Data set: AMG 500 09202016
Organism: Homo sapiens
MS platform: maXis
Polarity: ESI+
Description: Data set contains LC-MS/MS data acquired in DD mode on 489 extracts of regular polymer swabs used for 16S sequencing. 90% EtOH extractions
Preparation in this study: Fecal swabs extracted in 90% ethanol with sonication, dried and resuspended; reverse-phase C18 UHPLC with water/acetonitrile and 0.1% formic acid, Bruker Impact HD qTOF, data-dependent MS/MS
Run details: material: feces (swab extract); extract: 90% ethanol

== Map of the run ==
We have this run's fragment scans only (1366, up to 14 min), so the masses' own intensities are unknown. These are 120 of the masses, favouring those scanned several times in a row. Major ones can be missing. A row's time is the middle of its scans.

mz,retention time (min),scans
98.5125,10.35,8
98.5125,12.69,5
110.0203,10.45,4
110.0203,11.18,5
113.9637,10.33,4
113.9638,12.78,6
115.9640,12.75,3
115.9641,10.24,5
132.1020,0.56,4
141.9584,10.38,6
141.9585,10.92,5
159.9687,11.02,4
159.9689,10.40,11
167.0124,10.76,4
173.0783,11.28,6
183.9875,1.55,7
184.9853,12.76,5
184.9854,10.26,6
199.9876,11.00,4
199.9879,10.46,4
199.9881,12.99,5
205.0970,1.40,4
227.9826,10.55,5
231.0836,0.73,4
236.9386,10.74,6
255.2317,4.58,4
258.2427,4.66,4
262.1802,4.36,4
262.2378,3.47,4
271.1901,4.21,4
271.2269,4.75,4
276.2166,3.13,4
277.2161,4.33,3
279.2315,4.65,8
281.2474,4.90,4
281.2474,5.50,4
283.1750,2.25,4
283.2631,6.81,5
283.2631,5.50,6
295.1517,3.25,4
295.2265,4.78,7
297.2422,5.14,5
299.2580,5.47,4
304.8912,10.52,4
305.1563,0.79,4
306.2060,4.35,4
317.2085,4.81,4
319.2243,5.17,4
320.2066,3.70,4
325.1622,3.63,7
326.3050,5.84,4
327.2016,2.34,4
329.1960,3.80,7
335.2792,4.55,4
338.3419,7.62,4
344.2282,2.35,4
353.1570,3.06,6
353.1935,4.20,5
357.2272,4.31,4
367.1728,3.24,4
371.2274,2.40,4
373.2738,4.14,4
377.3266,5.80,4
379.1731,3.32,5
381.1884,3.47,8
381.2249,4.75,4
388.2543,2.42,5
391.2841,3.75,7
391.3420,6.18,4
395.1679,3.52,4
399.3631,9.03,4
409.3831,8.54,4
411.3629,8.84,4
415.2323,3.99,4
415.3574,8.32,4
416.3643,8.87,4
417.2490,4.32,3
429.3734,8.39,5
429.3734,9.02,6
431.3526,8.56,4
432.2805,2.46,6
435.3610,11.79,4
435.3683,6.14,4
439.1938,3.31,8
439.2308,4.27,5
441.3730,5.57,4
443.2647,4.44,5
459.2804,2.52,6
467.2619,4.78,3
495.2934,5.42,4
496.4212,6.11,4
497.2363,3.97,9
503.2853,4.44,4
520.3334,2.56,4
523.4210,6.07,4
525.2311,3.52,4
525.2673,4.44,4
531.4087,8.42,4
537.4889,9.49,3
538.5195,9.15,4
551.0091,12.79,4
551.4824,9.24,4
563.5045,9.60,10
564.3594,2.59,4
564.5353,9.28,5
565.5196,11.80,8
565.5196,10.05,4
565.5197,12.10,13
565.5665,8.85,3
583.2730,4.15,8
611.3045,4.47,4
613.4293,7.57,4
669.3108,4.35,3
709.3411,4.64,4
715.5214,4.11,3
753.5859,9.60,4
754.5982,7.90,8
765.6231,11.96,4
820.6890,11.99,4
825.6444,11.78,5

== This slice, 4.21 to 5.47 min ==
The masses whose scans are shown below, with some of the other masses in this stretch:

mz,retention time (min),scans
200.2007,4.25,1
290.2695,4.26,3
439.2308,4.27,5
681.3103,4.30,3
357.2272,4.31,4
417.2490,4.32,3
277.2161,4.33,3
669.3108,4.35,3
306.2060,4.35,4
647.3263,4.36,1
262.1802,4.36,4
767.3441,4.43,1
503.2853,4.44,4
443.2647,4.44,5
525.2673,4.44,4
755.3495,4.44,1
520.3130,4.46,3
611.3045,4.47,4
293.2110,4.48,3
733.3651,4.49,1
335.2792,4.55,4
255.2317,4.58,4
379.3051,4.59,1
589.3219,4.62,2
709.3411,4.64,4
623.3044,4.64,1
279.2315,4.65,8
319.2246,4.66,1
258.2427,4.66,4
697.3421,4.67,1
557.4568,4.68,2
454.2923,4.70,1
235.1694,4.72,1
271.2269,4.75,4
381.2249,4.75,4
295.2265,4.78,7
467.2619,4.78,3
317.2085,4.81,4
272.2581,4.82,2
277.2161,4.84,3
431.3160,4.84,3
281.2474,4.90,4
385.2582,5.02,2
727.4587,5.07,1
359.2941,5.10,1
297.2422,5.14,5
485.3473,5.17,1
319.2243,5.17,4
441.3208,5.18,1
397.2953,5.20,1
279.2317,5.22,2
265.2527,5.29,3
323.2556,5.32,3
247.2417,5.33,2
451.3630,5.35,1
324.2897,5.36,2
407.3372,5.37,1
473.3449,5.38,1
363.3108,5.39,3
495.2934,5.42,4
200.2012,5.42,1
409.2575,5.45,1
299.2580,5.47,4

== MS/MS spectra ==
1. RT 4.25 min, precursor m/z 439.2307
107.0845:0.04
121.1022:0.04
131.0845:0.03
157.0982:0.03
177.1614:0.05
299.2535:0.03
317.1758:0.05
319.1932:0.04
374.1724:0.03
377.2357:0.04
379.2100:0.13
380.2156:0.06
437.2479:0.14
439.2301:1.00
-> Tentative composition C21H36NaO8+.

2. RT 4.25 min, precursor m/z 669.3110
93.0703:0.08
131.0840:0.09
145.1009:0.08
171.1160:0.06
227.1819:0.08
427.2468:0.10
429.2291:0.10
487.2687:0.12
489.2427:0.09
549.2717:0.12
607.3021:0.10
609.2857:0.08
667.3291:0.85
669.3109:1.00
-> Tentative composition C31H50NaO14+. This scan alone may not settle the call.

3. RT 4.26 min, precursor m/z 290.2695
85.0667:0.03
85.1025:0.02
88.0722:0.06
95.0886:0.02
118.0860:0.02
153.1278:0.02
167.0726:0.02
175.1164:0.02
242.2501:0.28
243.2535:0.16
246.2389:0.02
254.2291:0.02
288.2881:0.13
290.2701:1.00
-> Tentative composition C16H36NO3+. This scan alone may not settle the call.

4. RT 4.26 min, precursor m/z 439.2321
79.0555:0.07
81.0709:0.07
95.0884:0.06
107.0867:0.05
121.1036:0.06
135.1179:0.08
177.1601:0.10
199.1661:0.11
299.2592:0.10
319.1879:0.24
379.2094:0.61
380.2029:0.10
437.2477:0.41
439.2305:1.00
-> Tentative composition C21H36NaO8+. This scan alone may not settle the call.

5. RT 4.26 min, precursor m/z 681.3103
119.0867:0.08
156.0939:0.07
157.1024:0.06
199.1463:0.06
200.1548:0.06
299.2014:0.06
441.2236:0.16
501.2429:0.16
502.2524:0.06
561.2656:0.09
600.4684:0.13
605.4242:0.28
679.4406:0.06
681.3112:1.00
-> Tentative composition C32H50NaO14+.

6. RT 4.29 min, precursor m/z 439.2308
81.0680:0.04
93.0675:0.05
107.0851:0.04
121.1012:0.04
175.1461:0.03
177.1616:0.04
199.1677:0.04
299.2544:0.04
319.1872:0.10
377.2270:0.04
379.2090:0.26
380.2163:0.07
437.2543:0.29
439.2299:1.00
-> Likely formula C21H36O8 ([M+Na]+, ion C21H36NaO8+). Likely class: Carboxylic acids and derivatives.
Peak assignments:
- 439.2299 C21H36NaO8+ (precursor)
- 379.2090 C19H32NaO6+ loss of C2H4O2
- 319.1872 C17H28NaO4+
- 121.1012 C9H13+
- 107.0851 C8H11+

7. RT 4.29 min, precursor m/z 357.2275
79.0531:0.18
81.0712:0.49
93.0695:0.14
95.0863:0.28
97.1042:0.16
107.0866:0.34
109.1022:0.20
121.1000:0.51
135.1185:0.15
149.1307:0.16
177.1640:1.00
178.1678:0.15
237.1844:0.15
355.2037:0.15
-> The ion is C19H33O6+. This scan alone may not settle the call.

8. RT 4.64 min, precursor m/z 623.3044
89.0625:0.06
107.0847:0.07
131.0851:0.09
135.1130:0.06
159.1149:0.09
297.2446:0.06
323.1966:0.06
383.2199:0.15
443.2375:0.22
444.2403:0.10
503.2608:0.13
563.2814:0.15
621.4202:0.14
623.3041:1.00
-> Tentative composition C30H48NaO12+.

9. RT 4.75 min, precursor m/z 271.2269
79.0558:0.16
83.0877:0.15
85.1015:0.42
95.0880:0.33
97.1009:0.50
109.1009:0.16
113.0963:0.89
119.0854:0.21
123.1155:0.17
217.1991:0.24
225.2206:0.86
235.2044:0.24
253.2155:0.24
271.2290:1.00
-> Mass differences fit H2O to 253.2155, 2 H2O to 235.2044, CH2O2 to 225.2206. By mass alone: 113.0963 C7H13O+, 109.1009 C8H13+, 97.1009 C7H13+, 85.1015 C6H13+.

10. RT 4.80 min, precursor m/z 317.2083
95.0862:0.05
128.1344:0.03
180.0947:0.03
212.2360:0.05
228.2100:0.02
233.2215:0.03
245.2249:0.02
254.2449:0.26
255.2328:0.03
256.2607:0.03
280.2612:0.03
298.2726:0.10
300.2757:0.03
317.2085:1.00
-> The ion is C18H30NaO3+. Another ion of the same compound would help confirm this.

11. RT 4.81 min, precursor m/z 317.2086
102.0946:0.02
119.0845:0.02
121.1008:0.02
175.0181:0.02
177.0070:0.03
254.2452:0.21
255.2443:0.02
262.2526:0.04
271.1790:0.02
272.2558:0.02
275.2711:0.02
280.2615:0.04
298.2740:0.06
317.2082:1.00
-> The ion is C18H30NaO3+. Another ion of the same compound would help confirm this.

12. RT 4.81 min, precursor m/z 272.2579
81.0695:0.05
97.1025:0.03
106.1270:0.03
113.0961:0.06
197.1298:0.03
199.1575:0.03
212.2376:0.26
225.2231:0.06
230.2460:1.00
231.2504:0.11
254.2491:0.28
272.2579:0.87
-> The ion is C16H34NO2+. This scan alone may not settle the call.

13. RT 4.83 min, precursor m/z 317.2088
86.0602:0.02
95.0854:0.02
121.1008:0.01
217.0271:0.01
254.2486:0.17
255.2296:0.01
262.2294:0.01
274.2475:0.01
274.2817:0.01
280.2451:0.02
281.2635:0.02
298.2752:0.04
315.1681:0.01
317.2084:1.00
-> The ion is C18H30NaO3+. Another ion of the same compound would help confirm this.

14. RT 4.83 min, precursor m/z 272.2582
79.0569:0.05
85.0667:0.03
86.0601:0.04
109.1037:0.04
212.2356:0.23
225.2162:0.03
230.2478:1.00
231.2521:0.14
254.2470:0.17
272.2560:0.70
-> Mass differences fit H2O to 254.2470, C2H2O to 230.2478. Formula candidates: C16H34NO2+ 0.89. Top candidate: [M+H]+ of C16H33NO2. If C16H34NO2+: assigned ions: 254.2470 C16H32NO+, 230.2478 C14H32NO+.

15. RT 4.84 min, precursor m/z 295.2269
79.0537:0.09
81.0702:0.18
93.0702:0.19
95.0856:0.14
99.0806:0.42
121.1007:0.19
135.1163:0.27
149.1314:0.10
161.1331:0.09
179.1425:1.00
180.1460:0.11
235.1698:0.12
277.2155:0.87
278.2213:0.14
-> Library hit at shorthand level: FA 18:3;O | C18H30O3 | [M+H]+. Compound class: fatty acid.
Peak assignments:
- 277.2155 C18H29O2+ loss of H2O
- 235.1698 C15H23O2+ loss of C3H8O
- 179.1425 C12H19O+
- 161.1331 C12H17+
- 149.1314 C11H17+
- 135.1163 C10H15+
- 121.1007 C9H13+
- 99.0806 C6H11O+
- 95.0856 C7H11+
- 93.0702 C7H9+
- 81.0702 C6H9+
- 79.0537 C6H7+

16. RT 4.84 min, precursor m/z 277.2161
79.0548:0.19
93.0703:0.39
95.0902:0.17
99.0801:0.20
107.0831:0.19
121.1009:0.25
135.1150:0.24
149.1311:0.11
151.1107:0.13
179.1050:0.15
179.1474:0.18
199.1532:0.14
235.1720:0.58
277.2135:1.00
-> Elutes with scan 15, and the two masses fit one molecule, C18H30O3, as [M+H]+ there and [M+H-H2O]+ here. Going by this scan only: By mass alone: 121.1009 C9H13+, 99.0801 C6H11O+, 93.0703 C7H9+.

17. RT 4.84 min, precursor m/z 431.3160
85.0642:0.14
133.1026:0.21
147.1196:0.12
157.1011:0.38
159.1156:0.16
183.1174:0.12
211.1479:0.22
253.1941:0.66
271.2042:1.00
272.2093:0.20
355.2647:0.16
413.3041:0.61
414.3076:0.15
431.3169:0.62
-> Likely formula C27H42O4 ([M+H]+, ion C27H43O4+). Likely class: Steroids and steroid derivatives.
Peak assignments:
- 431.3169 C27H43O4+ (precursor)
- 413.3041 C27H41O3+ loss of H2O
- 253.1941 C19H25+
- 211.1479 C16H19+
- 183.1174 C14H15+
- 157.1011 C12H13+
- 85.0642 C5H9O+

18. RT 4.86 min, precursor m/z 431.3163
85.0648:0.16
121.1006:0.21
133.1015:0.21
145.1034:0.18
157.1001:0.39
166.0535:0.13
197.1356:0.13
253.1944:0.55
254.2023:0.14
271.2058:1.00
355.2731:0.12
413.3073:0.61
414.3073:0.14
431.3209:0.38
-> Likely formula C27H42O4 ([M+H]+, ion C27H43O4+). Likely class: Steroids and steroid derivatives. This scan alone may not settle the call.
Peak assignments:
- 271.2058 C19H27O+
- 254.2023 C19H26+•
- 253.1944 C19H25+
- 157.1001 C12H13+
- 133.1015 C10H13+
- 121.1006 C9H13+
- 85.0648 C5H9O+

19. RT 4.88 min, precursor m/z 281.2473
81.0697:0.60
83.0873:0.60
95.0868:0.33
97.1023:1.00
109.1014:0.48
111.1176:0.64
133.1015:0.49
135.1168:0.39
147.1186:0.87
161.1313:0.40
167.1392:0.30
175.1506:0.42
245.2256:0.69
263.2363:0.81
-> The ion is C18H33O2+.

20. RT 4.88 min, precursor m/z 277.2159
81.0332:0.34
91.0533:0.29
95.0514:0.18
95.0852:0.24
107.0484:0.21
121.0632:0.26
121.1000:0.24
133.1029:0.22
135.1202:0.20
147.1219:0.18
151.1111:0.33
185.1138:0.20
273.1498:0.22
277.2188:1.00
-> Comes out with scan 15, and together they fit one molecule, C18H30O3, as [M+H]+ there and [M+H-H2O]+ here. Without that clue: By mass alone: 95.0852 C7H11+, 81.0332 C5H5O+.

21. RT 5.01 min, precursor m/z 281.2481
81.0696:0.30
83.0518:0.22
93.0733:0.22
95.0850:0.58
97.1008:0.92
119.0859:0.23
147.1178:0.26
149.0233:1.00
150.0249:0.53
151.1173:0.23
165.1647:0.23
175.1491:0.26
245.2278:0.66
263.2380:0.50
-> The ion is C18H33O2+.

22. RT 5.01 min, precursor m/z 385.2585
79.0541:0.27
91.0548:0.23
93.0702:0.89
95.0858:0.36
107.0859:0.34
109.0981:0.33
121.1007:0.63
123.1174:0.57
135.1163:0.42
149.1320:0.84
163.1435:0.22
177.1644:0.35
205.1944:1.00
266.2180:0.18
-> Likely formula C21H36O6 ([M+H]+, ion C21H37O6+).
Candidates for C21H36O6 [M+H]+, with the chance of each:
- Mannonerolidol, C=CC(C)(CCC=C(C)CCC=C(C)C)OC1OC(CO)C(O)C(O)C1O, p=7%
- CC(C)=CCCC(C)=CCCC(C)=CCOC1OC(C(O)CO)C(O)C1O, p=4%
- CC(C)=CCCC(C)=CCCC(C)=CCOC1C(O)C(O)OC(CO)C1O, p=3%
- other, p=86%
Peak assignments:
- 205.1944 C15H25+
- 177.1644 C13H21+
- 149.1320 C11H17+
- 135.1163 C10H15+
- 123.1174 C9H15+
- 121.1007 C9H13+
- 107.0859 C8H11+
- 95.0858 C7H11+
- 93.0702 C7H9+
- 91.0548 C7H7+
- 79.0541 C6H7+

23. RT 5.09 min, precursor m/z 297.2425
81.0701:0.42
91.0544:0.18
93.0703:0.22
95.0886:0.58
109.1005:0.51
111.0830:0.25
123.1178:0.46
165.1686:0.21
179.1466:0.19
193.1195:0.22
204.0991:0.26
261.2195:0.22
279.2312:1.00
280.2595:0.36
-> The ion is C18H33O3+. Some main peaks are unassigned, so the spectrum may be mixed.

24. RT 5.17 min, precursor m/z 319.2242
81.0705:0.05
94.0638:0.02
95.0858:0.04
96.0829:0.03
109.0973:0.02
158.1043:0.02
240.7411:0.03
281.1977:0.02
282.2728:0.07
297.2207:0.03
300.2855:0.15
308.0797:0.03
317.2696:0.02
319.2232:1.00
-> The ion is C18H32NaO3+. Another ion of the same compound would help confirm this.

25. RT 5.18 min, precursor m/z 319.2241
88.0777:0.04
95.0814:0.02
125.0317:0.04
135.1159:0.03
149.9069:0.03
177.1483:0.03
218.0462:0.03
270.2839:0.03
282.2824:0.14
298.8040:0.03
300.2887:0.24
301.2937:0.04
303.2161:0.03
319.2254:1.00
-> The ion is C18H32NaO3+. Another ion of the same compound would help confirm this.

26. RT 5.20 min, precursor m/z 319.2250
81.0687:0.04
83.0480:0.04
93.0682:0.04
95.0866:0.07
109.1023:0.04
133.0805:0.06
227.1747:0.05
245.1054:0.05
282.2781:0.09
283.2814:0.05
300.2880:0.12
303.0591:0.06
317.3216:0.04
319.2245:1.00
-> The ion is C18H32NaO3+. Another ion of the same compound would help confirm this.

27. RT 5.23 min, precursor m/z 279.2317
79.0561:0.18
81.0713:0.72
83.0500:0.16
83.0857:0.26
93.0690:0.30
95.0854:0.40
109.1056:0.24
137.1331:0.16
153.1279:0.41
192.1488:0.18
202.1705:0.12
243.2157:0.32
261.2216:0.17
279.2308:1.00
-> The ion is C18H31O2+.

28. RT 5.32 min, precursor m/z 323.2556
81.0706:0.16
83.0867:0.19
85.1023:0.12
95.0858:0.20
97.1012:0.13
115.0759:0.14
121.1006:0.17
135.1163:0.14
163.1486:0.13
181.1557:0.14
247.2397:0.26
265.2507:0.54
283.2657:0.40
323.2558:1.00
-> Tentative composition C18H36NaO3+.
Peak assignments:
- 323.2558 C18H36NaO3+ (precursor)
- 265.2507 C16H34NaO+ loss of C2H2O2
- 181.1557 C10H22NaO+
- 163.1486 C12H19+
- 135.1163 C10H15+
- 121.1006 C9H13+
- 115.0759 C6H11O2+
- 97.1012 C7H13+
- 95.0858 C7H11+
- 81.0706 C6H9+

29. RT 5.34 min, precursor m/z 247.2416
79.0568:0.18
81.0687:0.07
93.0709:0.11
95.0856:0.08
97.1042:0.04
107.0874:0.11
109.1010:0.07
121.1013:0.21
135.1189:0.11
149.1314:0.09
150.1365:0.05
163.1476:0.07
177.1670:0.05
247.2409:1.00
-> The ion is C18H31+. This scan alone may not settle the call.

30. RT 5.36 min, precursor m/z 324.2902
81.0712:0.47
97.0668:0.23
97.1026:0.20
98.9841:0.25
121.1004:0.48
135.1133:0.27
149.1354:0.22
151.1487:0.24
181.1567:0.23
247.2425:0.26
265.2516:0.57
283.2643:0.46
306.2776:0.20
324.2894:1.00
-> The ion is C20H38NO2+.

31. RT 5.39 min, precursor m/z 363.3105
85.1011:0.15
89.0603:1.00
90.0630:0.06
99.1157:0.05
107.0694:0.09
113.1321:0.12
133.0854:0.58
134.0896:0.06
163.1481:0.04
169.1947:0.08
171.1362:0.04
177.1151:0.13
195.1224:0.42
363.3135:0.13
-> [M+H]+ of C20H42O5; a weak lead is 3,6,9,12-Tetraoxatetracosan-1-ol, CCCCCCCCCCCCOCCOCCOCCOCCO or something close to it. Likely class: Organooxygen compounds.
Candidates for C20H42O5 [M+H]+, with the chance of each:
- 3,6,9,12-Tetraoxatetracosan-1-ol, CCCCCCCCCCCCOCCOCCOCCOCCO, p=40%
- other, p=60%
Peak assignments:
- 363.3135 C20H43O5+ (precursor)
- 195.1224 C8H19O5+
- 169.1947 C12H25+
- 113.1321 C8H17+
- 107.0694 C4H11O3+
- 85.1011 C6H13+

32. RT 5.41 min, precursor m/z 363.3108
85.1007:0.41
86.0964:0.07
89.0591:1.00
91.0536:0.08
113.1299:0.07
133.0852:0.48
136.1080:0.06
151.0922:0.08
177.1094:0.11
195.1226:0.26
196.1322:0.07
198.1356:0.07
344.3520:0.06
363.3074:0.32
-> By mass alone: 91.0536 C7H7+, 89.0591 C4H9O2+, 86.0964 C5H12N+, 85.1007 C6H13+. Often a marker: 89.0591 (polyethylene glycol unit); isomers are possible.

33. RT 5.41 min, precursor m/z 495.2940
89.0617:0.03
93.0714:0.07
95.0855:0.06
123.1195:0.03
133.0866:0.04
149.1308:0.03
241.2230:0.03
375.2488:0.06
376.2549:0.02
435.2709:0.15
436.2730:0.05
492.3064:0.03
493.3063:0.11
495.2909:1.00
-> Tentative composition C25H44NaO8+. This scan alone may not settle the call.

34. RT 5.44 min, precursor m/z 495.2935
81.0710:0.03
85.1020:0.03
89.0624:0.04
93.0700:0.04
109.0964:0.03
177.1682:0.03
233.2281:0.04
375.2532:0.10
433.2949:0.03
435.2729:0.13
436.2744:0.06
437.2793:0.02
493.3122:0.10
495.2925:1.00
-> Tentative composition C25H44NaO8+.

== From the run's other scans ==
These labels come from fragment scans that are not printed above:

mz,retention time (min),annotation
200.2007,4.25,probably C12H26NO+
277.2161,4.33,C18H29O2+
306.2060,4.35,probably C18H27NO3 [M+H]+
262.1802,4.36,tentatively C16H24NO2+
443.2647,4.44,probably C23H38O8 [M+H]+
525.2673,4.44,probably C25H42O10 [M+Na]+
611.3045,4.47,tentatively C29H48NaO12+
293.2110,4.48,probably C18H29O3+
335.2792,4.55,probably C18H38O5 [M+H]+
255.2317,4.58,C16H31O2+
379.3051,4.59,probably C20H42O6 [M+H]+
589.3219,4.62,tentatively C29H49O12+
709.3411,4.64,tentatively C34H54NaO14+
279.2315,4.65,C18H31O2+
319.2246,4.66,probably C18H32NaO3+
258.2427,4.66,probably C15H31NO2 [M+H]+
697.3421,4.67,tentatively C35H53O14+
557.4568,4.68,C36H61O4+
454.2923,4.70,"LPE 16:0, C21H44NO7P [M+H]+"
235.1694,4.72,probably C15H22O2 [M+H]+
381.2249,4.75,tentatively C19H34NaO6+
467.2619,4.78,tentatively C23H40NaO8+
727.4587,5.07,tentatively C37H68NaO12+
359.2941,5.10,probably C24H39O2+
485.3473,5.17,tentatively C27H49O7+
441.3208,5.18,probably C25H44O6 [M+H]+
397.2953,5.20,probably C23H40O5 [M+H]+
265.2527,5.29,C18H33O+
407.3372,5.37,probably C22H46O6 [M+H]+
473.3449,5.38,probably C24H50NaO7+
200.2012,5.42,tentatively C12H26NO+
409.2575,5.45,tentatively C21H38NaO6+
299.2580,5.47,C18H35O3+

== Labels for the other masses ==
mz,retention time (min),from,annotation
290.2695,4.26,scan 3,tentatively C16H36NO3+
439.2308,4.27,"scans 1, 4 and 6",probably C21H36O8 [M+Na]+
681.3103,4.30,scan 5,tentatively C32H50NaO14+
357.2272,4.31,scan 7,probably C19H33O6+
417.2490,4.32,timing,probably [M+H]+ of the molecule that gives 439.2308 (C21H36O8)
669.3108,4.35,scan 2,tentatively C31H50NaO14+
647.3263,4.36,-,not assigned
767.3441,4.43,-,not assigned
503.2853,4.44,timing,probably [M+H]+ of the molecule that gives 525.2673 (C25H42O10)
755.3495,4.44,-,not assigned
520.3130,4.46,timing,probably [M+NH4]+ of the molecule that gives 525.2673 (C25H42O10)
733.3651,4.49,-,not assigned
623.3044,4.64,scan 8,tentatively C30H48NaO12+
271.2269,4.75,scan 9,not assigned
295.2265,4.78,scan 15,"putatively FA 18:3;O, C18H30O3 [M+H]+"
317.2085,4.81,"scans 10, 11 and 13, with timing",probably [M+Na]+ of the molecule that gives 295.2265 (putatively FA 18:3;O)
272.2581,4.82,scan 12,probably C16H34NO2+
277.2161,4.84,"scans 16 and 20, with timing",probably [M+H-H2O]+ of the molecule that gives 295.2265 (putatively FA 18:3;O)
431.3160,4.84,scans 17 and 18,probably C27H42O4 [M+H]+
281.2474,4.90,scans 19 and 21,probably C18H33O2+
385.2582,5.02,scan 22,probably C21H36O6 [M+H]+
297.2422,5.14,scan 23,probably C18H33O3+ (the spectrum may be mixed)
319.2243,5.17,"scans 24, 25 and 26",probably C18H32NaO3+
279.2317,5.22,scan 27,probably C18H31O2+
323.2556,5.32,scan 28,tentatively C18H36NaO3+
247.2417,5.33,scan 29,probably C18H31+
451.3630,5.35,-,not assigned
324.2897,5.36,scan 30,probably C20H38NO2+
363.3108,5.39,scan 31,"tentatively 3,6,9,12-Tetraoxatetracosan-1-ol or an isomer, C20H42O5 [M+H]+, usually a lab contaminant"
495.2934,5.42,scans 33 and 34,tentatively C25H44NaO8+

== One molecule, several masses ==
- At 4.27 min, 2 masses probably come from one molecule, C21H36O8: 439.2308 [M+Na]+ and 417.2490 [M+H]+.
- At 4.44 min, 3 masses probably come from one molecule, C25H42O10: 525.2673 [M+Na]+, 503.2853 [M+H]+ and 520.3130 [M+NH4]+.
- At 4.78 min, 3 masses probably come from one molecule, putatively FA 18:3;O (C18H30O3): 295.2265 [M+H]+, 317.2085 [M+Na]+ and 277.2161 [M+H-H2O]+.